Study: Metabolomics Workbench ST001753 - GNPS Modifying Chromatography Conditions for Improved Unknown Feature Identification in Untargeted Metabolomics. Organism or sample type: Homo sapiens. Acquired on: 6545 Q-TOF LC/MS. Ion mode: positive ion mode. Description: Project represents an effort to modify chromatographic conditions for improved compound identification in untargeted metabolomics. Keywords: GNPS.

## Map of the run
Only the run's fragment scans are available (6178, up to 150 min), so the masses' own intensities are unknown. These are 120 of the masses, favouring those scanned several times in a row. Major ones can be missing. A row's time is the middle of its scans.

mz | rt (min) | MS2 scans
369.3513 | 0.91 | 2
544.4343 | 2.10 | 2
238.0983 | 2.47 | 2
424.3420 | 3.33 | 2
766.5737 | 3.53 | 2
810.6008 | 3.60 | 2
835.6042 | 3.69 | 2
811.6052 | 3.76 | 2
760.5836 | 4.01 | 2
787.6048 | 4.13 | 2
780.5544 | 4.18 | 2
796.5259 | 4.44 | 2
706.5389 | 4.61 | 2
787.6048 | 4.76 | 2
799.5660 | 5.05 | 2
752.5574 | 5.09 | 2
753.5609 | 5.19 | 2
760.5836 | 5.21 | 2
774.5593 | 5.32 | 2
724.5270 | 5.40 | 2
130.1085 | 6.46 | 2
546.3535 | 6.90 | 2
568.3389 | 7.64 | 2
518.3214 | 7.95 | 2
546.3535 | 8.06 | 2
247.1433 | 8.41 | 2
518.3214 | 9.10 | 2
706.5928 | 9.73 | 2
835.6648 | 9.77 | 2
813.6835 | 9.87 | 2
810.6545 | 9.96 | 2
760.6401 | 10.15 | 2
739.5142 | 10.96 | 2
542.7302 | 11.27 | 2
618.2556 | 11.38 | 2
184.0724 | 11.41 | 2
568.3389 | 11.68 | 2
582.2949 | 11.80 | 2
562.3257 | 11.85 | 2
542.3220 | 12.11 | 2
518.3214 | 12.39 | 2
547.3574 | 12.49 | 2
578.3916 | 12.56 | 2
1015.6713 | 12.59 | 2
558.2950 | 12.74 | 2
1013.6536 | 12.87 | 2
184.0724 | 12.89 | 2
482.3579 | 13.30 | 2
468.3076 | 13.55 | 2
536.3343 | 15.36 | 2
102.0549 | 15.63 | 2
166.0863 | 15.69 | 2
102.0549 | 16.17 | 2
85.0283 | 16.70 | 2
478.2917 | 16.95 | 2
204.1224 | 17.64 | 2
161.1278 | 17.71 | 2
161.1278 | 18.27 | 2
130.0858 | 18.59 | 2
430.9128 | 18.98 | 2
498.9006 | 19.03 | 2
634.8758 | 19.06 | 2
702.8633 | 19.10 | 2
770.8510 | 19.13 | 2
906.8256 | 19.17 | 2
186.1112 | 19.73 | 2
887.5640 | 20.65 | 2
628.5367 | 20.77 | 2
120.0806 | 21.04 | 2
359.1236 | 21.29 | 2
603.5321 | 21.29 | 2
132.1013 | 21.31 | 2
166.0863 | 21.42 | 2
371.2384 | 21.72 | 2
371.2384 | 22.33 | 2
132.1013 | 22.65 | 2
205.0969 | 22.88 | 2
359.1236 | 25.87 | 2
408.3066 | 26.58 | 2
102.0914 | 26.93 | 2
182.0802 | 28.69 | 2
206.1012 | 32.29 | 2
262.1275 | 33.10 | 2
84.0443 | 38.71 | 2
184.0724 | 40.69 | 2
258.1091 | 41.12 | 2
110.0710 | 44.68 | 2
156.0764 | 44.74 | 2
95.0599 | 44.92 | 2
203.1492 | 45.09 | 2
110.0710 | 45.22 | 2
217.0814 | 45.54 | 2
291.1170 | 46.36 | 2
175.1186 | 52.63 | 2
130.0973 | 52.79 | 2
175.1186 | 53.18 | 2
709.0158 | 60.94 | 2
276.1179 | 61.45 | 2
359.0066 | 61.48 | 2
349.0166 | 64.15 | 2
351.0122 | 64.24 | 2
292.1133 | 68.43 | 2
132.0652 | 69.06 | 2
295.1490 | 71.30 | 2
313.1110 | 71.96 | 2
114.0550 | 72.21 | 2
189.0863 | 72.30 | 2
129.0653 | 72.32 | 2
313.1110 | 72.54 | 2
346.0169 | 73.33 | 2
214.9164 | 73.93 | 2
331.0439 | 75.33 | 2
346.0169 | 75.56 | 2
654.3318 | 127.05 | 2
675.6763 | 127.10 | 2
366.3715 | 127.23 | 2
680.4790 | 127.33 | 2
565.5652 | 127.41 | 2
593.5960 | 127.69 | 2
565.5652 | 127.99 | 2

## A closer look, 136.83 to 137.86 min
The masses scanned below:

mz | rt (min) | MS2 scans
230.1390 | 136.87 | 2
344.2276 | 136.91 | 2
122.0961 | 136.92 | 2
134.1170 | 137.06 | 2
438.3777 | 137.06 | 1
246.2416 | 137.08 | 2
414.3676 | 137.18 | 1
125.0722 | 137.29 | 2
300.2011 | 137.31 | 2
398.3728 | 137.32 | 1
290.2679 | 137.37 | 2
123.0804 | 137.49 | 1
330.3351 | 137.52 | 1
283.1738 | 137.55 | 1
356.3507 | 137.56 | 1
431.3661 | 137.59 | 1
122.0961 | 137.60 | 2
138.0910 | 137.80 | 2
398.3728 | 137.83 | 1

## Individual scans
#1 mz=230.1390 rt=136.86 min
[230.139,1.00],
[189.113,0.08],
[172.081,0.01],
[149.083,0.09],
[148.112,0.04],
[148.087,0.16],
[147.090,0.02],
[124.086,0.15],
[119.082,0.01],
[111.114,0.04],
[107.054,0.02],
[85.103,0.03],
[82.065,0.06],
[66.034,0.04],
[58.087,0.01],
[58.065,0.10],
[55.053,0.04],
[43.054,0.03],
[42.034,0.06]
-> Tentative composition C12H16N5+.
Peak assignments: 42.034 C2H4N+; 43.054 C3H7+; 55.053 C4H7+; 58.065 C3H8N+; 66.034 C4H4N+; 82.065 C5H8N+; 124.086 C6H10N3+; 148.087 C8H10N3+ loss of C4H6N2; 148.112 C10H14N+ loss of C2H2N4; 149.083 C7H9N4+ loss of C5H7N; 189.113 C10H13N4+ loss of C2H3N; 230.139 C12H16N5+ precursor

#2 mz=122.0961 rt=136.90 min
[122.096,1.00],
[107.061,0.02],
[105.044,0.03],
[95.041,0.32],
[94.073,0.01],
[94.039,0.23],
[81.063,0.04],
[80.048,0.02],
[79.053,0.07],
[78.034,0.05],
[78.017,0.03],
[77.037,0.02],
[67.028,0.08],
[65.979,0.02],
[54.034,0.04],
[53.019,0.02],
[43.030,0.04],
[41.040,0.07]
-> Composition C8H12N+; not identified further. This scan alone may not settle the call.

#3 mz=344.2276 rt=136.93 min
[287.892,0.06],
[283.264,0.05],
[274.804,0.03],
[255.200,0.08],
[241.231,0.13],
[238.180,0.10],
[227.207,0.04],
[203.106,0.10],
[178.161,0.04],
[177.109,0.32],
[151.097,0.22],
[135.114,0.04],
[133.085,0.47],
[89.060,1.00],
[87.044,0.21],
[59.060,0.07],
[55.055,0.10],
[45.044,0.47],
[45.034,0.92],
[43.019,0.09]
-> By mass alone: 89.060 C4H9O2+, 87.044 C4H7O2+, 59.060 C2H7N2+, 55.055 C4H7+, 45.034 C2H5O+. Often a marker: 89.060 (polyethylene glycol unit); isomers are possible. Formula candidates: C15H30N5O4+ 0.10. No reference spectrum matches.

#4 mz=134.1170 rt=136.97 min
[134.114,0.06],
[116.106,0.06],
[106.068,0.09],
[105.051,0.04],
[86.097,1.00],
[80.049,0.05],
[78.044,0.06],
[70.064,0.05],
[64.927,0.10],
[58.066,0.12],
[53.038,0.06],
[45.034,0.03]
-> Likely formula C6H15NO2 ([M+H]+, ion C6H16NO2+). This scan alone may not settle the call.
Peak assignments: 53.038 C4H5+; 86.097 C5H12N+ loss of CH4O2; 116.106 C6H14NO+ loss of H2O

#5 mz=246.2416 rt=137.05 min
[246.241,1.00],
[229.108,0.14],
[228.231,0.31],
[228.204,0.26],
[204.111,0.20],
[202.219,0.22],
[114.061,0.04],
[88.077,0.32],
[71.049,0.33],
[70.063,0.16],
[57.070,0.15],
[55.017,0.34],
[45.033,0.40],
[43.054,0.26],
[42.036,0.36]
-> Composition C14H32NO2+; not identified further.
Peak assignments: 43.054 C3H7+; 45.033 C2H5O+; 55.017 C3H3O+; 57.070 C4H9+; 71.049 C4H7O+; 228.231 C14H30NO+ loss of H2O; 246.241 C14H32NO2+ precursor

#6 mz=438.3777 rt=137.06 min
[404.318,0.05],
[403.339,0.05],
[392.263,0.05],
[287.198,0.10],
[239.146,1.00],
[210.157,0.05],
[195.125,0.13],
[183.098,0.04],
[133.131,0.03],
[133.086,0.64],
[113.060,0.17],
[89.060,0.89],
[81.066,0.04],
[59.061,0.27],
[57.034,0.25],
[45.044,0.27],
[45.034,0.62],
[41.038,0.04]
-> Tentative composition C23H52NO6+.
Peak assignments: 41.038 C3H5+; 45.034 C2H5O+; 57.034 C3H5O+; 113.060 C6H9O2+; 403.339 C23H47O5+ loss of H2O + NH3

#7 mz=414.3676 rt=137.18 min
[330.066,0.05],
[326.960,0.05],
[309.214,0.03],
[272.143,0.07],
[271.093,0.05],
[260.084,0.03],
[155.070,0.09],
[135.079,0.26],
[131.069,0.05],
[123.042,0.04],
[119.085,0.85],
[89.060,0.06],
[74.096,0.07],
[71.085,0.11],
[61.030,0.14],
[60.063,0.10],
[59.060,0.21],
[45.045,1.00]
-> By mass alone: 119.085 C9H11+, 89.060 C4H9O2+, 74.096 C4H12N+, 71.085 C5H11+, 59.060 C2H7N2+. Formula candidates: C23H48N3O3+ 0.26. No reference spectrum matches.

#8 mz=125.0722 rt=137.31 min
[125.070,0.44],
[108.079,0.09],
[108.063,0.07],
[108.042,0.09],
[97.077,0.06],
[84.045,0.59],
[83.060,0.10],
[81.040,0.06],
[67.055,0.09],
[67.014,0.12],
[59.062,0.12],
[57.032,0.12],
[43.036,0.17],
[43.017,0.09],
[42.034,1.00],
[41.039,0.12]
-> By mass alone: 97.077 C5H9N2+, 84.045 C4H6NO+, 83.060 C4H7N2+, 67.055 C5H7+, 43.017 C2H3O+, 42.034 C2H4N+, 41.039 C3H5+. Often a marker: 84.045 (glutamate or glutamine fragment); isomers are possible. Formula: undetermined. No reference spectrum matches.

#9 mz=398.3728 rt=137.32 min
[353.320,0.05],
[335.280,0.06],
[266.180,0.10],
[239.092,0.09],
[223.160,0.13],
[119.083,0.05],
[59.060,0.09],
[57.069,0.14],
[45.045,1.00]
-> By mass alone: 59.060 C2H7N2+. Formula candidates: C23H48N3O2+ 0.11. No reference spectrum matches.

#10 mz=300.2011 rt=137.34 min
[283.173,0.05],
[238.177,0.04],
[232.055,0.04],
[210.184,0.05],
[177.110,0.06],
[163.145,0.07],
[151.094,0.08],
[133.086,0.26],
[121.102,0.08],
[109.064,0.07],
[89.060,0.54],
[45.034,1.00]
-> Likely Hexaethylene glycol, OCCOCCOCCOCCOCCOCCO (C12H26O7, [M+NH4]+).
Peak assignments: 45.034 C2H5O+; 89.060 C4H9O2+ (*CCOCCO); 109.064 C7H9O+; 133.086 C6H13O3+ (*CCOCCOCCO); 283.173 C12H27O7+ loss of NH3
Ranked candidates for C12H26O7 [M+NH4]+: Hexaethylene glycol, OCCOCCOCCOCCOCCOCCO (89%); something else (11%)

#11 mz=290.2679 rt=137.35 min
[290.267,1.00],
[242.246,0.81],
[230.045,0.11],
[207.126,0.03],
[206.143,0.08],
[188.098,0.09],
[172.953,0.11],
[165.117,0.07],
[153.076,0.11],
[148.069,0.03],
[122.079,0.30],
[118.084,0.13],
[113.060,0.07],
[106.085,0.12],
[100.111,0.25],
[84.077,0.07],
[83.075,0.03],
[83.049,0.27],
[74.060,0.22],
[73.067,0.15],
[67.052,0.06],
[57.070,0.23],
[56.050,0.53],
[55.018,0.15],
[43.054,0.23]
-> Composition C16H36NO3+; not identified further. This scan alone may not settle the call.

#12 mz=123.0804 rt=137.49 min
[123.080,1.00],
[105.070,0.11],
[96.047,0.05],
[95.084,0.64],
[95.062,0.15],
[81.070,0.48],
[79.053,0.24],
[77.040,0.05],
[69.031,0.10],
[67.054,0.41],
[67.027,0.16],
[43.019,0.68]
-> Tentative composition C8H11O+. The call may need more than this one scan.
Peak assignments: 43.019 C2H3O+ loss of C6H8; 67.054 C5H7+ loss of C3H4O; 81.070 C6H9+ loss of C2H2O; 105.070 C8H9+ loss of H2O; 123.080 C8H11O+ precursor
Ranked candidates for C8H10O [M+H]+: 2-Methylbenzyl alcohol, Cc1ccccc1CO (7%); 3-methylbenzyl alcohol, Cc1cccc(CO)c1 (3%); 2-Phenylethanol, OCCc1ccccc1 (3%); something else (87%)

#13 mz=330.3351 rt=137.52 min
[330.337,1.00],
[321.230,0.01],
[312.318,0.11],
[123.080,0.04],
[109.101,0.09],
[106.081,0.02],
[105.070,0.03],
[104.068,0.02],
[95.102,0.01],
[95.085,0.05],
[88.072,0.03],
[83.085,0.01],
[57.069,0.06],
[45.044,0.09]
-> Tentative composition C20H44NO2+. The call may need more than this one scan.

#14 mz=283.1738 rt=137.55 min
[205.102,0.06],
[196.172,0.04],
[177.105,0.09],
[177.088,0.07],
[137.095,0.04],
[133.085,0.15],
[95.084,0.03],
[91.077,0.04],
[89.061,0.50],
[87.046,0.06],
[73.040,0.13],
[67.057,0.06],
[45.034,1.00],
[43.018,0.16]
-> Tentative composition C12H27O7+. The call may need more than this one scan.
Peak assignments: 43.018 C2H3O+; 45.034 C2H5O+; 133.085 C6H13O3+
Ranked candidates for C12H26O7 [M+H]+: Hexaethylene glycol, OCCOCCOCCOCCOCCOCCO (40%); COCCOCCOCCOCCOCCOCO (6%); something else (54%)

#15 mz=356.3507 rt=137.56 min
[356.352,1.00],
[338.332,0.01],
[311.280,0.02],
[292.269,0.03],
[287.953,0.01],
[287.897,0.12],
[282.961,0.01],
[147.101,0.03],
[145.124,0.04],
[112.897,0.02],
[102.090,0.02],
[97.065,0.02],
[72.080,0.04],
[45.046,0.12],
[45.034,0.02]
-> By mass alone: 97.065 C6H9O+, 72.080 C4H10N+. Formula: undetermined. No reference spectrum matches.

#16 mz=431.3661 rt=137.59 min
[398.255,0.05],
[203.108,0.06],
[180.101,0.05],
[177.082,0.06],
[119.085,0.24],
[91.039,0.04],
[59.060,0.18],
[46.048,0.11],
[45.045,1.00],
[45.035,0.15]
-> By mass alone: 119.085 C9H11+, 59.060 C2H7N2+. Formula: undetermined. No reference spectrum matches.

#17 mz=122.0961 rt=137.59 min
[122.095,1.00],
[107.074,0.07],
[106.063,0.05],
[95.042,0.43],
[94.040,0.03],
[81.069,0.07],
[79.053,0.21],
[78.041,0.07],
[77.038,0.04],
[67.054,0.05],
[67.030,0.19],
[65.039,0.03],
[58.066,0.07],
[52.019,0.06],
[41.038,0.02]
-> Likely formula C8H11N ([M+H]+, ion C8H12N+).

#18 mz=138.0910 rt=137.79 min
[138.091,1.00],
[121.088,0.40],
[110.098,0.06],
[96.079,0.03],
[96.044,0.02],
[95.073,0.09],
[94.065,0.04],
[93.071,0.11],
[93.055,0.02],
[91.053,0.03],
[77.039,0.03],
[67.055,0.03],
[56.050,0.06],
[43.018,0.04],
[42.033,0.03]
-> Likely formula C8H11NO ([M+H]+, ion C8H12NO+).
Peak assignments: 42.033 C2H4N+ loss of C6H8O; 43.018 C2H3O+ loss of C6H9N; 56.050 C3H6N+ loss of C5H6O; 77.039 C6H5+ loss of C2H7NO; 93.071 C7H9+ loss of CH3NO; 94.065 C6H8N+ loss of C2H4O; 96.044 C5H6NO+ loss of C3H6; 121.088 C8H11N+•; 138.091 C8H12NO+ precursor
Ranked candidates: 2,4,6-Trimethylpyridine 1-oxide, Cc1cc(C)[n+]([O-])c(C)c1 as [M+H]+ (25%); 1-hydroxy-2,4,5-trimethylpyridin-1-ium, Cc1cc(C)[n+](O)cc1C as [M]+ (13%); 1-hydroxy-2,3,6-trimethylpyridin-1-ium, Cc1ccc(C)[n+](O)c1C as [M]+ (9%); 1-hydroxy-2,3,4-trimethylpyridin-1-ium, Cc1cc[n+](O)c(C)c1C as [M]+ (7%); 2,3,5-trimethyl-1-oxidopyridin-1-ium, Cc1cc(C)c(C)[n+]([O-])c1 as [M+H]+ (4%); something else (42%)

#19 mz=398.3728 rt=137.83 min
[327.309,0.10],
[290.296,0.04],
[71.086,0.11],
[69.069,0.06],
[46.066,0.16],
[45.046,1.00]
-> By mass alone: 71.086 C5H11+, 69.069 C5H9+. Formula candidates: C23H48N3O2+ 0.25. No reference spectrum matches.

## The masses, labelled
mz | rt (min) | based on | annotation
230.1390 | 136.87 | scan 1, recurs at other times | tentatively C12H16N5+ (perhaps background, or a peak's tail)
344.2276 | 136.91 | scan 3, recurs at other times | unknown (perhaps background, or a peak's tail)
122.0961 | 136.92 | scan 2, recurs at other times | probably C8H12N+ (perhaps background, or a peak's tail)
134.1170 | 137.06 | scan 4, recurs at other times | probably C6H15NO2 [M+H]+ (perhaps background, or a peak's tail)
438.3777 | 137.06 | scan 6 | tentatively C23H52NO6+
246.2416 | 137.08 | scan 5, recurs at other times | C14H32NO2+ (perhaps background, or a peak's tail)
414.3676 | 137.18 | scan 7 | unknown
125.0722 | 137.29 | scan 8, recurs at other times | unknown (perhaps background, or a peak's tail)
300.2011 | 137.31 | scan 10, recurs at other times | likely Hexaethylene glycol, C12H26O7 [M+NH4]+, usually a lab contaminant (perhaps background, or a peak's tail)
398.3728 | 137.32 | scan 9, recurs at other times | unknown (perhaps background, or a peak's tail)
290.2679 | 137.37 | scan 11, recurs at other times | probably C16H36NO3+ (perhaps background, or a peak's tail)
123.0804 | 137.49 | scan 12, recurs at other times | tentatively C8H11O+ (perhaps background, or a peak's tail)
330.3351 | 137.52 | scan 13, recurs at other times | tentatively C20H44NO2+ (perhaps background, or a peak's tail)
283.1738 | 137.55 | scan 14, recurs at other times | tentatively C12H27O7+ (perhaps background, or a peak's tail)
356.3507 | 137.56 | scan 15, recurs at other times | unknown (perhaps background, or a peak's tail)
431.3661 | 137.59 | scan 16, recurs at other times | unknown (perhaps background, or a peak's tail)
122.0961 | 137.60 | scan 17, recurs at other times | probably C8H11N [M+H]+ (perhaps background, or a peak's tail)
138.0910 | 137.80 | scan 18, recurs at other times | probably C8H11NO [M+H]+ (perhaps background, or a peak's tail)
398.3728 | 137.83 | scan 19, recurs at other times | unknown (perhaps background, or a peak's tail)